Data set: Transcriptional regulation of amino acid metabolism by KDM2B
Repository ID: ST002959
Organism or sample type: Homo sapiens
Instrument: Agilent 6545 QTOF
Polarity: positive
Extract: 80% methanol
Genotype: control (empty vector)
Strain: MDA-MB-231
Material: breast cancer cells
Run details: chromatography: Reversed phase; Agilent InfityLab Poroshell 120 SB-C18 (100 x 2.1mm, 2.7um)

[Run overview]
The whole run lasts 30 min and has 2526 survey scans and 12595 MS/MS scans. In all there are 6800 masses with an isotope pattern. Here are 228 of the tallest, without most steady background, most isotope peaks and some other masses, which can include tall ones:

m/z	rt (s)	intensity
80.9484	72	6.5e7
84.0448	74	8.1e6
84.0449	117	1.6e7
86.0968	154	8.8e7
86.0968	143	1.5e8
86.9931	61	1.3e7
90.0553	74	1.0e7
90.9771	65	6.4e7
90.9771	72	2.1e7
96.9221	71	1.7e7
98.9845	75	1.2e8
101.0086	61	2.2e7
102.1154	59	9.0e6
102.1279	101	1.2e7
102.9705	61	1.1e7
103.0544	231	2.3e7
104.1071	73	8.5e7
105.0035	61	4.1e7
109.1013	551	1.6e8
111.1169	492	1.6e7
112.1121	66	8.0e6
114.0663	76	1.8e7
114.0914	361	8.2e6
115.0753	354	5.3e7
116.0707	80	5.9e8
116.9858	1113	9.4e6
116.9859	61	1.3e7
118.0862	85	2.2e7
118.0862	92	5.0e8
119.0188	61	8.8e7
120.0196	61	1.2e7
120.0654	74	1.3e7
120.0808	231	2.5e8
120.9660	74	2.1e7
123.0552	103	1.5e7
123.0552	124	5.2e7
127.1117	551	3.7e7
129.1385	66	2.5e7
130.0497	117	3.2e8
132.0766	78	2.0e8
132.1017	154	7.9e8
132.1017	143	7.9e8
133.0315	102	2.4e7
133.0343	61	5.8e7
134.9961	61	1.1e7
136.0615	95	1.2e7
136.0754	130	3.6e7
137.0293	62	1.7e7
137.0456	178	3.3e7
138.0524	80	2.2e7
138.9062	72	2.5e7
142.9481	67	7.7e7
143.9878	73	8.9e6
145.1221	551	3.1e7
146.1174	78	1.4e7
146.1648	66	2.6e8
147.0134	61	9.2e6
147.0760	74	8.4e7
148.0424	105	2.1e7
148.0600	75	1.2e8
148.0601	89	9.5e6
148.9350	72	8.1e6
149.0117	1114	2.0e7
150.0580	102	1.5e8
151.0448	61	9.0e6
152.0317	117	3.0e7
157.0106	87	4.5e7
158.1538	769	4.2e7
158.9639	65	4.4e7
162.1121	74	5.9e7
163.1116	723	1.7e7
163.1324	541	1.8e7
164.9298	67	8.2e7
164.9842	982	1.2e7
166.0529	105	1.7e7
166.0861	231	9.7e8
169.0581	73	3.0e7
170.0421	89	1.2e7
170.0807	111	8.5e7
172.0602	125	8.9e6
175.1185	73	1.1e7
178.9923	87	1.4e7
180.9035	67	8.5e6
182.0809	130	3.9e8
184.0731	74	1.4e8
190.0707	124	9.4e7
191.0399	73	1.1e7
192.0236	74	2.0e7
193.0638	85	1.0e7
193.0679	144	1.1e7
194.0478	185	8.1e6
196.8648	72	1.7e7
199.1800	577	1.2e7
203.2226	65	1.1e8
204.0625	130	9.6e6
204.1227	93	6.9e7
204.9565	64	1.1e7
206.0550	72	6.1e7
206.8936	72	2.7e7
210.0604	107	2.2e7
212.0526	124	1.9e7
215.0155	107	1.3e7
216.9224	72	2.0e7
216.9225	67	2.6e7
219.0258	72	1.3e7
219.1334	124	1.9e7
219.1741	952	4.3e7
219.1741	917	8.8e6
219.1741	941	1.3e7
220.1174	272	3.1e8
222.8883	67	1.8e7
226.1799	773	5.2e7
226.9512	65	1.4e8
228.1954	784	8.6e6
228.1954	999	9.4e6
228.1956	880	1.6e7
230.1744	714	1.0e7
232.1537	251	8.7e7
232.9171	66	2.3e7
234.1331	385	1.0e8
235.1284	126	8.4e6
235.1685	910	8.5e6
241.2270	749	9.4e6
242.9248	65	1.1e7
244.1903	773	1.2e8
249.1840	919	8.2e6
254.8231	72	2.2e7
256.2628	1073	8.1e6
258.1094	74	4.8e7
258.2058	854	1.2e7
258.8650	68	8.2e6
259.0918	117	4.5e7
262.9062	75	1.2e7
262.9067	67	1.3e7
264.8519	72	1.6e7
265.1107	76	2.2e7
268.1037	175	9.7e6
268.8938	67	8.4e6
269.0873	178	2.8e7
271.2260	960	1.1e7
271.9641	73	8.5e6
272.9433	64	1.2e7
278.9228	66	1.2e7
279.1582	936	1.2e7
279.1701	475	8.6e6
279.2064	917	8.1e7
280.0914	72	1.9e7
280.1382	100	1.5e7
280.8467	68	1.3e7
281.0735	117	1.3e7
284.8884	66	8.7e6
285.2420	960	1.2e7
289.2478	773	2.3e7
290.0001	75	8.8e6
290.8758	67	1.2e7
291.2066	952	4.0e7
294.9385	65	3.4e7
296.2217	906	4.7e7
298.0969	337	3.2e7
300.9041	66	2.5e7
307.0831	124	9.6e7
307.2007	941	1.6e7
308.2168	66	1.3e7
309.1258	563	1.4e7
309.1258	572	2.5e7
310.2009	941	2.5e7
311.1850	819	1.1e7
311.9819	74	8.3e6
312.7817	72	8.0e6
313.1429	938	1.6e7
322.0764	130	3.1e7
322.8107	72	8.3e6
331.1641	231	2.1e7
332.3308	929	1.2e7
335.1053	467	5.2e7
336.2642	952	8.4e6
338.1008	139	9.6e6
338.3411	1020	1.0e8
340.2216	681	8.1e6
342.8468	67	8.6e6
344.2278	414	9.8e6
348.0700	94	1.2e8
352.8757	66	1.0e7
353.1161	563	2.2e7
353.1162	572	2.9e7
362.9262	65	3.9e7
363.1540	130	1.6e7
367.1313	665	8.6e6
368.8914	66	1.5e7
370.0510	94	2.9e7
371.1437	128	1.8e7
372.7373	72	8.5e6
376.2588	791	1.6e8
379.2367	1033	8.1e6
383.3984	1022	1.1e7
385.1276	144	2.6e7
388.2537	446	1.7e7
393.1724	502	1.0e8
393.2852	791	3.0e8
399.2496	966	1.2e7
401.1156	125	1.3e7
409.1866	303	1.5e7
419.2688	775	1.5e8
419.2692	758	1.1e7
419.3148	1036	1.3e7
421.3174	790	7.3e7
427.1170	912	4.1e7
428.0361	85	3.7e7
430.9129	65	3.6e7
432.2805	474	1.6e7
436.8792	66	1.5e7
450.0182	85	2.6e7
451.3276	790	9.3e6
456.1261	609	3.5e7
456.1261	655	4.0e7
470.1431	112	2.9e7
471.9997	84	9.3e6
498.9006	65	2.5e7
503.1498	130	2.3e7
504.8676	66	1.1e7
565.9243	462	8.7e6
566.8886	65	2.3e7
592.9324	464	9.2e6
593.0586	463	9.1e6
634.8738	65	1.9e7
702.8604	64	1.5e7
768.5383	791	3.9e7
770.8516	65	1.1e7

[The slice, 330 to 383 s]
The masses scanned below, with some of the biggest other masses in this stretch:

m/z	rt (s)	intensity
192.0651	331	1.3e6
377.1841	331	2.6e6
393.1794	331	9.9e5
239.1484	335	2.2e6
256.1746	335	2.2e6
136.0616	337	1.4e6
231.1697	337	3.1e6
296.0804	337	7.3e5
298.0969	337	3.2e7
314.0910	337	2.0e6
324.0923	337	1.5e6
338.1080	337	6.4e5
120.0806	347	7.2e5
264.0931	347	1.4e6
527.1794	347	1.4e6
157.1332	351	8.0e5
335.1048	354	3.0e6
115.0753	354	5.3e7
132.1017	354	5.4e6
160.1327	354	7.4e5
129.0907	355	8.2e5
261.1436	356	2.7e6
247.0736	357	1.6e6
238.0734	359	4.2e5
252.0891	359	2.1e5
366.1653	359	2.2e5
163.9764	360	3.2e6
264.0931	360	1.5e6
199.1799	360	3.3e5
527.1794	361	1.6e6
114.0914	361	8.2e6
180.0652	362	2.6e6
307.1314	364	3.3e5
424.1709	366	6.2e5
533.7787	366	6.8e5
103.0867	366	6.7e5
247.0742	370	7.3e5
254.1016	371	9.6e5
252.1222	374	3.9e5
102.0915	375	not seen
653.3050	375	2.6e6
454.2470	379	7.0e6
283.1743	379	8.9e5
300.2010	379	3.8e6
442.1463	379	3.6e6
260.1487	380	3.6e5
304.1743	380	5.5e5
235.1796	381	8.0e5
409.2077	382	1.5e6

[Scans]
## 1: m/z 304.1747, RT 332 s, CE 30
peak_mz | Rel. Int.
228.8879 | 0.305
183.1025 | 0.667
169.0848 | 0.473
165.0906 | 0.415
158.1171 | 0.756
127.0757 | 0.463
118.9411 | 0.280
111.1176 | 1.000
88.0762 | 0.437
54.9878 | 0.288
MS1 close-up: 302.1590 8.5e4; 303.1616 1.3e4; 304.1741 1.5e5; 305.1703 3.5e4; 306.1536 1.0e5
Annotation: The ion is C14H26NO6+. This scan alone may not settle the call.
Assigned peaks:
- 111.1176: C8H15+
- 127.0757: C7H11O2+
- 158.1171: C8H16NO2+
- 165.0906: C10H13O2+
- 183.1025: C10H15O3+

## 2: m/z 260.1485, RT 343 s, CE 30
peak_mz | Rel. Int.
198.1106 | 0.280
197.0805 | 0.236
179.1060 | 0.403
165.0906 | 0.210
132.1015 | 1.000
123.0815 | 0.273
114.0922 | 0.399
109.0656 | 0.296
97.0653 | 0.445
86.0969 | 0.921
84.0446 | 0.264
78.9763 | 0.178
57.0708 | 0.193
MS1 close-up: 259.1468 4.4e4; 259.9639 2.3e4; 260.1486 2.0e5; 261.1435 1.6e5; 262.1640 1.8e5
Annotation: C12H22NO5+; most likely C12H21NO5 as [M+H]+. No structure assigned. Likely class: Carboxylic acids and derivatives.
Assigned peaks:
- 57.0708: C4H9+
- 84.0446: C4H6NO+
- 86.0969: C5H12N+
- 97.0653: C6H9O+
- 109.0656: C7H9O+
- 114.0922: C6H12NO+
- 123.0815: C8H11O+
- 132.1015: C6H14NO2+
- 165.0906: C10H13O2+
- 197.0805: C10H13O4+

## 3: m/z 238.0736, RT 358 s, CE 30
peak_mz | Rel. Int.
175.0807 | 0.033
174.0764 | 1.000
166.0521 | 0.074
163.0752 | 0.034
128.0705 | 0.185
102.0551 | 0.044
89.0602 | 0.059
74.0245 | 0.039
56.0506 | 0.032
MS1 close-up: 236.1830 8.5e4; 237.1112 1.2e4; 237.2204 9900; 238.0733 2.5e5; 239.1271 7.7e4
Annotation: C8H16NO5S+; most likely C8H15NO5S as [M+H]+. No structure assigned. Likely class: Carboxylic acids and derivatives.
Structure candidates for C8H15NO5S [M+H]+, most likely first:
- CC(O)C(=O)NC(CCS(C)=O)C(=O)O (in silico), p=20%
- not listed, p=80%
Assigned peaks:
- 89.0602: C4H9O2+
- 102.0551: C4H8NO2+
- 128.0705: C6H10NO2+
- 174.0764: C7H12NO4+ (CH4OS lost)

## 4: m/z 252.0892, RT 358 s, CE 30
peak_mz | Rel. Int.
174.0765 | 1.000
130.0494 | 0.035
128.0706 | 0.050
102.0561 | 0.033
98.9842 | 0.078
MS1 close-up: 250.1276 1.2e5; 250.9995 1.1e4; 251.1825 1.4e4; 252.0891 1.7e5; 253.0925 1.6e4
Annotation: Ranked ion formulas (unconfirmed): C9H18NO5S+, score 0.75. If right, neutral C9H17NO5S, [M+H]+. If C9H18NO5S+: assigned ions: 174.0765 C7H12NO4+, 128.0706 C6H10NO2+. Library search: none.

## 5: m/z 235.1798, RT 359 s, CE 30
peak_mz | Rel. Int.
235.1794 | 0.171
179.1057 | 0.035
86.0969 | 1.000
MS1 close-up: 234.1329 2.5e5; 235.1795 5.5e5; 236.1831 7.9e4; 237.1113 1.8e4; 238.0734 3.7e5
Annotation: C14H23N2O+; most likely C14H22N2O as [M+H]+. No structure assigned.
Assigned peaks:
- 86.0969: C5H12N+
- 235.1794: C14H23N2O+ precursor

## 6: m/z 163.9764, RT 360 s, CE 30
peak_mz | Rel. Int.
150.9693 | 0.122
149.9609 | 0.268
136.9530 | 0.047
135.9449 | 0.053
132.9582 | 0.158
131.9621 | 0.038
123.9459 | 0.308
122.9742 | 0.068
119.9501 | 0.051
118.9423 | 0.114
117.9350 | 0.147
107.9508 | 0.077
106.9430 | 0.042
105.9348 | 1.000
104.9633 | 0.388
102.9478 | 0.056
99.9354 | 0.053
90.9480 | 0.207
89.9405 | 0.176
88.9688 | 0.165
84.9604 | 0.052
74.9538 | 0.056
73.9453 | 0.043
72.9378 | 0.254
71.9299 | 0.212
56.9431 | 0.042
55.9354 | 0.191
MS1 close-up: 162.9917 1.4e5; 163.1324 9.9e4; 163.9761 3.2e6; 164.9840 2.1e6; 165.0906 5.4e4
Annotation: Likely inorganic or metal-containing ion.

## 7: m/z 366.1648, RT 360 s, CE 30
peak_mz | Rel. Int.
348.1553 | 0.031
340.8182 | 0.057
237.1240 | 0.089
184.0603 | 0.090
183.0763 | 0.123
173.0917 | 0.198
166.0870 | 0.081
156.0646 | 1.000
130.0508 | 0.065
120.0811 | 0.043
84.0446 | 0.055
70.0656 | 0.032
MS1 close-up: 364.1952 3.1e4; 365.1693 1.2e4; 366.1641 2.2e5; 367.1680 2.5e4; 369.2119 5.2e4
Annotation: C17H24N3O6+; most likely C17H23N3O6 as [M+H]+. No structure assigned.

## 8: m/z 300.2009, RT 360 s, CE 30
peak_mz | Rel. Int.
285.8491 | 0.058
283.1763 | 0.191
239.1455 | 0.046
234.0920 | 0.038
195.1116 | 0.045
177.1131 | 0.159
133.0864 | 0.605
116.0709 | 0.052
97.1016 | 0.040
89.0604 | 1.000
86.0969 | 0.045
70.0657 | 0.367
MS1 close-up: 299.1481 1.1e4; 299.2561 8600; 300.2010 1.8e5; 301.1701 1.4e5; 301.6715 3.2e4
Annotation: The ion is C12H30NO7+. Likely class: Organooxygen compounds.
Assigned peaks:
- 89.0604: C4H9O2+
- 133.0864: C6H13O3+
- 283.1763: C12H27O7+ (NH3 lost)

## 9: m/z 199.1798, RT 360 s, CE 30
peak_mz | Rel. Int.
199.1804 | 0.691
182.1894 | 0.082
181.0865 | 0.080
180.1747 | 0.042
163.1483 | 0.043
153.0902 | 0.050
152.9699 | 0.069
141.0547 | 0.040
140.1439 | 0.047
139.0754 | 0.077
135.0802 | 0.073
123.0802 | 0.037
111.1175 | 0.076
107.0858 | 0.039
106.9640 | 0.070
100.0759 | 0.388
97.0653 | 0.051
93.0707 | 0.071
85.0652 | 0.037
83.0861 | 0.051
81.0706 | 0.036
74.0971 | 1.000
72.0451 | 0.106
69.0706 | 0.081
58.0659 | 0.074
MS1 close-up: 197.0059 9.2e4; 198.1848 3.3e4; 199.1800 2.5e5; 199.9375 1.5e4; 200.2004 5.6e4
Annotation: C11H23N2O+; most likely C11H22N2O as [M+H]+. No structure assigned.
Structure candidates for C11H22N2O [M+H]+, most likely first:
- 3-cyclohexyl-1,1-diethylurea, CCN(CC)C(=O)NC1CCCCC1, p=16%
- not listed, p=84%
Assigned peaks:
- 58.0659: C3H8N+
- 69.0706: C5H9+
- 72.0451: C3H6NO+
- 74.0971: C4H12N+
- 83.0861: C6H11+
- 93.0707: C7H9+
- 97.0653: C6H9O+
- 100.0759: C5H10NO+ (C6H13N lost)
- 111.1175: C8H15+ (C3H8N2O lost)
- 140.1439: C9H18N+ (C2H5NO lost)
- 199.1804: C11H23N2O+ precursor

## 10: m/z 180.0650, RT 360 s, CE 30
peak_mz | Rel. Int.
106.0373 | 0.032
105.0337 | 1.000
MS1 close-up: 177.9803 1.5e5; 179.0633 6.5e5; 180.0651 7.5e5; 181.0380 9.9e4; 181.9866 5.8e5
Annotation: The ion is C9H10NO3+. Likely class: Benzene and substituted derivatives.
Assigned peaks:
- 105.0337: C7H5O+ (C2H5NO2 lost)

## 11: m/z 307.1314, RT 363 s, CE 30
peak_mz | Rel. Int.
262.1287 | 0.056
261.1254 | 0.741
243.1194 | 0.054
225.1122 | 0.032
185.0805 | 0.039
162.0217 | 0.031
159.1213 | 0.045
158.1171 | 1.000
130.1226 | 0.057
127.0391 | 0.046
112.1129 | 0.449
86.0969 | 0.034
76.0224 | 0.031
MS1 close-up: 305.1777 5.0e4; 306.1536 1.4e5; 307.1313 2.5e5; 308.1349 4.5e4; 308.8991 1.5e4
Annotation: C12H23N2O5S+; most likely C12H22N2O5S as [M+H]+. No structure assigned.
Structure candidates for C12H22N2O5S [M+H]+, most likely first:
- CCC(C)C(NC(C)C(=O)NC(CS)C(=O)O)C(=O)O (in silico), p=15%
- not listed, p=85%
Assigned peaks:
- 112.1129: C7H14N+
- 127.0391: C6H7O3+
- 130.1226: C7H16NO+
- 158.1171: C8H16NO2+

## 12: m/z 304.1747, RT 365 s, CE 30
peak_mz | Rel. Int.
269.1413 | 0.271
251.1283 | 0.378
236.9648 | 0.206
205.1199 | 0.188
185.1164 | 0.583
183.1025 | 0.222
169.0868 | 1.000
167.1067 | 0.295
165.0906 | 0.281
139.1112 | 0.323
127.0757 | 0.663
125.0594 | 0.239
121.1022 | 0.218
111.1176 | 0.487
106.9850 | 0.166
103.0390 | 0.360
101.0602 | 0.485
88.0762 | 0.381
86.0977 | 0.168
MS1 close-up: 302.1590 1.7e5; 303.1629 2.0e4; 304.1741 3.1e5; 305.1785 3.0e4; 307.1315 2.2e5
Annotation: The ion is C14H26NO6+.
Assigned peaks:
- 101.0602: C5H9O2+
- 103.0390: C4H7O3+
- 111.1176: C8H15+
- 121.1022: C9H13+
- 125.0594: C7H9O2+
- 127.0757: C7H11O2+
- 165.0906: C10H13O2+
- 167.1067: C10H15O2+
- 169.0868: C9H13O3+
- 183.1025: C10H15O3+
- 251.1283: C14H19O4+ (2 H2O + NH3 lost)

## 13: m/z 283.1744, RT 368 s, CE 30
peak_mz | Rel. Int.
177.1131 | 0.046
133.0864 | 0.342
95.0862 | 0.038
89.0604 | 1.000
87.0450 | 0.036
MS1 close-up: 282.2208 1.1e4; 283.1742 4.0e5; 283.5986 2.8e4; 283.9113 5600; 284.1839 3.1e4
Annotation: Neutral formula C12H26O7 ([M+H]+); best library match Hexaethylene glycol, SMILES OCCOCCOCCOCCOCCOCCO. Class: Organic oxygen compounds / Organooxygen compounds.
Assigned peaks:
- 87.0450: C4H7O2+
- 89.0604: C4H9O2+ (*CCOCCO)
- 133.0864: C6H13O3+ (*CCOCCOCCO)
- 177.1131: C8H17O4+ (*CCOCCOCCOCCO)

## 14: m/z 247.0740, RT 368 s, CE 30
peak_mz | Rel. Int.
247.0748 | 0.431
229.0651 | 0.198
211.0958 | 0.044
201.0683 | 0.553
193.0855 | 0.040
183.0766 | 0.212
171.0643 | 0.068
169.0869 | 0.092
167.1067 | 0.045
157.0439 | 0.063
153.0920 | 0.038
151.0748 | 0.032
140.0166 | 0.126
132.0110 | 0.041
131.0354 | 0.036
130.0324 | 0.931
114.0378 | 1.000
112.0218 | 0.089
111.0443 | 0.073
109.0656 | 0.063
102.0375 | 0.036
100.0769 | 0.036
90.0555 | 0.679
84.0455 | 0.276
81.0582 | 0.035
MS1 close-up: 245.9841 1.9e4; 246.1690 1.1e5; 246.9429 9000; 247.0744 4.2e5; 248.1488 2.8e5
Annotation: The ion is C9H15N2O4S+. Likely class: Carboxylic acids and derivatives.
Assigned peaks:
- 84.0455: C4H6NO+
- 90.0555: C3H8NO2+
- 109.0656: C7H9O+
- 111.0443: C6H7O2+
- 112.0218: C5H6NS+
- 114.0378: C5H8NS+
- 130.0324: C5H8NOS+
- 132.0110: C4H6NO2S+
- 140.0166: C6H6NOS+
- 157.0439: C6H9N2OS+ (C3H6O3 lost)
- 169.0869: C9H13O3+ (H2N2OS lost)
- 183.0766: C8H11N2O3+ (CH4OS lost)
- 229.0651: C9H13N2O3S+ (H2O lost)
- 247.0748: C9H15N2O4S+ precursor

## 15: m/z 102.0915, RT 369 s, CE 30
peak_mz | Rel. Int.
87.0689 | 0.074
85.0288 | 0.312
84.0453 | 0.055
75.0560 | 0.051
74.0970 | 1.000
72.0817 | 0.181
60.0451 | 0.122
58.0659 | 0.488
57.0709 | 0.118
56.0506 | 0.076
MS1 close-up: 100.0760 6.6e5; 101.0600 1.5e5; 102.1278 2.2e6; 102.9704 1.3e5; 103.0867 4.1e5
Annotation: The ion is C5H12NO+.
Assigned peaks:
- 56.0506: C3H6N+ (C2H6O lost)
- 57.0709: C4H9+ (CH3NO lost)
- 58.0659: C3H8N+ (C2H4O lost)
- 60.0451: C2H6NO+ (C3H6 lost)
- 72.0817: C4H10N+ (CH2O lost)
- 74.0970: C4H12N+ (CO lost)

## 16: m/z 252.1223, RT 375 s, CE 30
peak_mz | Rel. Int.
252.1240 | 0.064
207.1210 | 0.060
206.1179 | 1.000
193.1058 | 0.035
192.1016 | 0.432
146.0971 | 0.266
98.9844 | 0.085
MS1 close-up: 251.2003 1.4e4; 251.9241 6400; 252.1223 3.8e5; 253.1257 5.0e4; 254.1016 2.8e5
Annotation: C13H18NO4+; most likely C13H17NO4 as [M+H]+. No structure assigned.
Structure candidates for C13H17NO4 [M+H]+, most likely first:
- COC(=O)C(C)NC(Cc1ccccc1)C(=O)O (in silico), p=10%
- 1-methyl hydrogen 3-phenyl-2(s),2'(s)-iminodipropionate, COC(=O)C(Cc1ccccc1)NC(C)C(=O)O, p=8%
- CC(CC(=O)O)NC(Cc1ccccc1)C(=O)O (in silico), p=4%
- not listed, p=78%
Assigned peaks:
- 146.0971: C10H12N+
- 192.1016: C11H14NO2+ (C2H4O2 lost)
- 206.1179: C12H16NO2+ (CH2O2 lost)
- 252.1240: C13H18NO4+ precursor

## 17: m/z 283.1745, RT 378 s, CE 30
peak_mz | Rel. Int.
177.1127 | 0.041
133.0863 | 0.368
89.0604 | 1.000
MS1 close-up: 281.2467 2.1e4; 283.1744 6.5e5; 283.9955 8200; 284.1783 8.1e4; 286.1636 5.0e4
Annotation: C12H26O7, seen as [M+H]+. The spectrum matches Hexaethylene glycol, OCCOCCOCCOCCOCCOCCO (MSI level 2).
Assigned peaks:
- 89.0604: C4H9O2+ (*CCOCCO)
- 133.0863: C6H13O3+ (*CCOCCOCCO)
- 177.1127: C8H17O4+ (*CCOCCOCCOCCO)

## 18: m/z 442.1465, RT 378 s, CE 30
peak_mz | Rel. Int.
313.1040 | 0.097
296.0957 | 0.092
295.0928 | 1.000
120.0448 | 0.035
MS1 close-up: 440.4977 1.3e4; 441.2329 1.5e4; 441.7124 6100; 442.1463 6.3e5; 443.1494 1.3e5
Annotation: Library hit: folic acid; C19H19N7O6; [M+H]+; Nc1nc(=O)c2nc(CNc3ccc(C(=O)NC(CCC(=O)O)C(=O)O)cc3)cnc2[nH]1.
Assigned peaks:
- 120.0448: C7H6NO+
- 295.0928: C13H15N2O6+

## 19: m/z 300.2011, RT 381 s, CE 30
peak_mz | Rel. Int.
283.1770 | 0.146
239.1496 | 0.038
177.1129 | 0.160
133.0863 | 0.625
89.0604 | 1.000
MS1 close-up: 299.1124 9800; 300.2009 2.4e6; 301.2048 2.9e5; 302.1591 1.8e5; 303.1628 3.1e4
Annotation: This mass peaks at the same time as that of scan 13, and together they fit one molecule, C12H26O7, as [M+H]+ there and [M+NH4]+ here. Best structure, with high confidence: Hexaethylene glycol, OCCOCCOCCOCCOCCOCCO (C12H26O7, [M+NH4]+). Likely class: Organooxygen compounds.
Structure candidates for C12H26O7 [M+NH4]+, most likely first:
- Hexaethylene glycol, OCCOCCOCCOCCOCCOCCO, p=94%
- not listed, p=6%
Assigned peaks:
- 89.0604: C4H9O2+ (*CCOCCO)
- 133.0863: C6H13O3+ (*CCOCCOCCO)
- 283.1770: C12H27O7+ (NH3 lost)

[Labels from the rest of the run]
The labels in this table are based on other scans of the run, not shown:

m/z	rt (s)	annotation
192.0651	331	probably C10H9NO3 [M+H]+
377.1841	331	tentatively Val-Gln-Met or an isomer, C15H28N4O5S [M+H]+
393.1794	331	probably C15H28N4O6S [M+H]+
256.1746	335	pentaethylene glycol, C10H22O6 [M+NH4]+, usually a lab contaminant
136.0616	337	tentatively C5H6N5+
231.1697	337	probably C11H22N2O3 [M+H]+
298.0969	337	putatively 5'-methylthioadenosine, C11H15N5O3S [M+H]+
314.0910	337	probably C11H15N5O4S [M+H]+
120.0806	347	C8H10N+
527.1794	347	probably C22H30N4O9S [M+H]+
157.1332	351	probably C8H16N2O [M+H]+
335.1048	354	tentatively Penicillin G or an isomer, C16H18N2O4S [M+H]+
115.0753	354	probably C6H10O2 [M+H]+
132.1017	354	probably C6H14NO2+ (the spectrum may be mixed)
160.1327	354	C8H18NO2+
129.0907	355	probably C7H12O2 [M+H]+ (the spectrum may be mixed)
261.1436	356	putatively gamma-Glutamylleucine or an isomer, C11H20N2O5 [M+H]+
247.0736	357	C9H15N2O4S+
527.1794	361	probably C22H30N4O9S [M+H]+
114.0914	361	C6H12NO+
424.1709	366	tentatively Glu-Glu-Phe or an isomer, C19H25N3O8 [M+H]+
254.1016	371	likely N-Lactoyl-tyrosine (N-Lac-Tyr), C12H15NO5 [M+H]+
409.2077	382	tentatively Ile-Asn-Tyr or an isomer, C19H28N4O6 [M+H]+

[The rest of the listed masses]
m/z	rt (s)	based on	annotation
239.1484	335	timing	probably [M+H]+ of the molecule that gives 256.1746 (pentaethylene glycol), usually a lab contaminant
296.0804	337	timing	probably [M+H-H2O]+ of the molecule that gives 314.0910 (C11H15N5O4S)
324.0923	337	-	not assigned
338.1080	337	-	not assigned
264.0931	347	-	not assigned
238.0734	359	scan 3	probably C8H15NO5S [M+H]+
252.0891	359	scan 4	not assigned
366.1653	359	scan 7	probably C17H23N3O6 [M+H]+
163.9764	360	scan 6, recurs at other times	probably an inorganic or metal-containing ion (perhaps background, or a peak's tail)
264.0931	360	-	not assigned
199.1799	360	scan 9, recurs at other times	probably C11H22N2O [M+H]+ (perhaps background, or a peak's tail)
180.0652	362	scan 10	C9H10NO3+
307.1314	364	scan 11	probably C12H22N2O5S [M+H]+
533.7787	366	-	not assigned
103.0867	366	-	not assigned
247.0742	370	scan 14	C9H15N2O4S+
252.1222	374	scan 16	probably C13H17NO4 [M+H]+
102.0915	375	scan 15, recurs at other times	C5H12NO+ (not in the survey scan, so doubtful) (perhaps background, or a peak's tail)
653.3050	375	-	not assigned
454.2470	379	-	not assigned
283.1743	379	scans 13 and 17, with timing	probably [M+H]+ of the molecule that gives 300.2010 (Hexaethylene glycol), usually a lab contaminant
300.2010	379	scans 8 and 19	Hexaethylene glycol, C12H26O7 [M+NH4]+, usually a lab contaminant
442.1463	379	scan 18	putatively folic acid, C19H19N7O6 [M+H]+
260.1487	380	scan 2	probably C12H21NO5 [M+H]+
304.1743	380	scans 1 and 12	probably C14H26NO6+
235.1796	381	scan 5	probably C14H22N2O [M+H]+

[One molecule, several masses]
- At 335 s, 2 masses probably come from one molecule, pentaethylene glycol (C10H22O6), usually a lab contaminant: 256.1746 [M+NH4]+ and 239.1484 [M+H]+.
- At 337 s, 2 masses probably come from one molecule, C11H15N5O4S: 314.0910 [M+H]+ and 296.0804 [M+H-H2O]+.
- At 379 s, 2 masses probably come from one molecule, Hexaethylene glycol (C12H26O7), usually a lab contaminant: 300.2010 [M+NH4]+ and 283.1743 [M+H]+.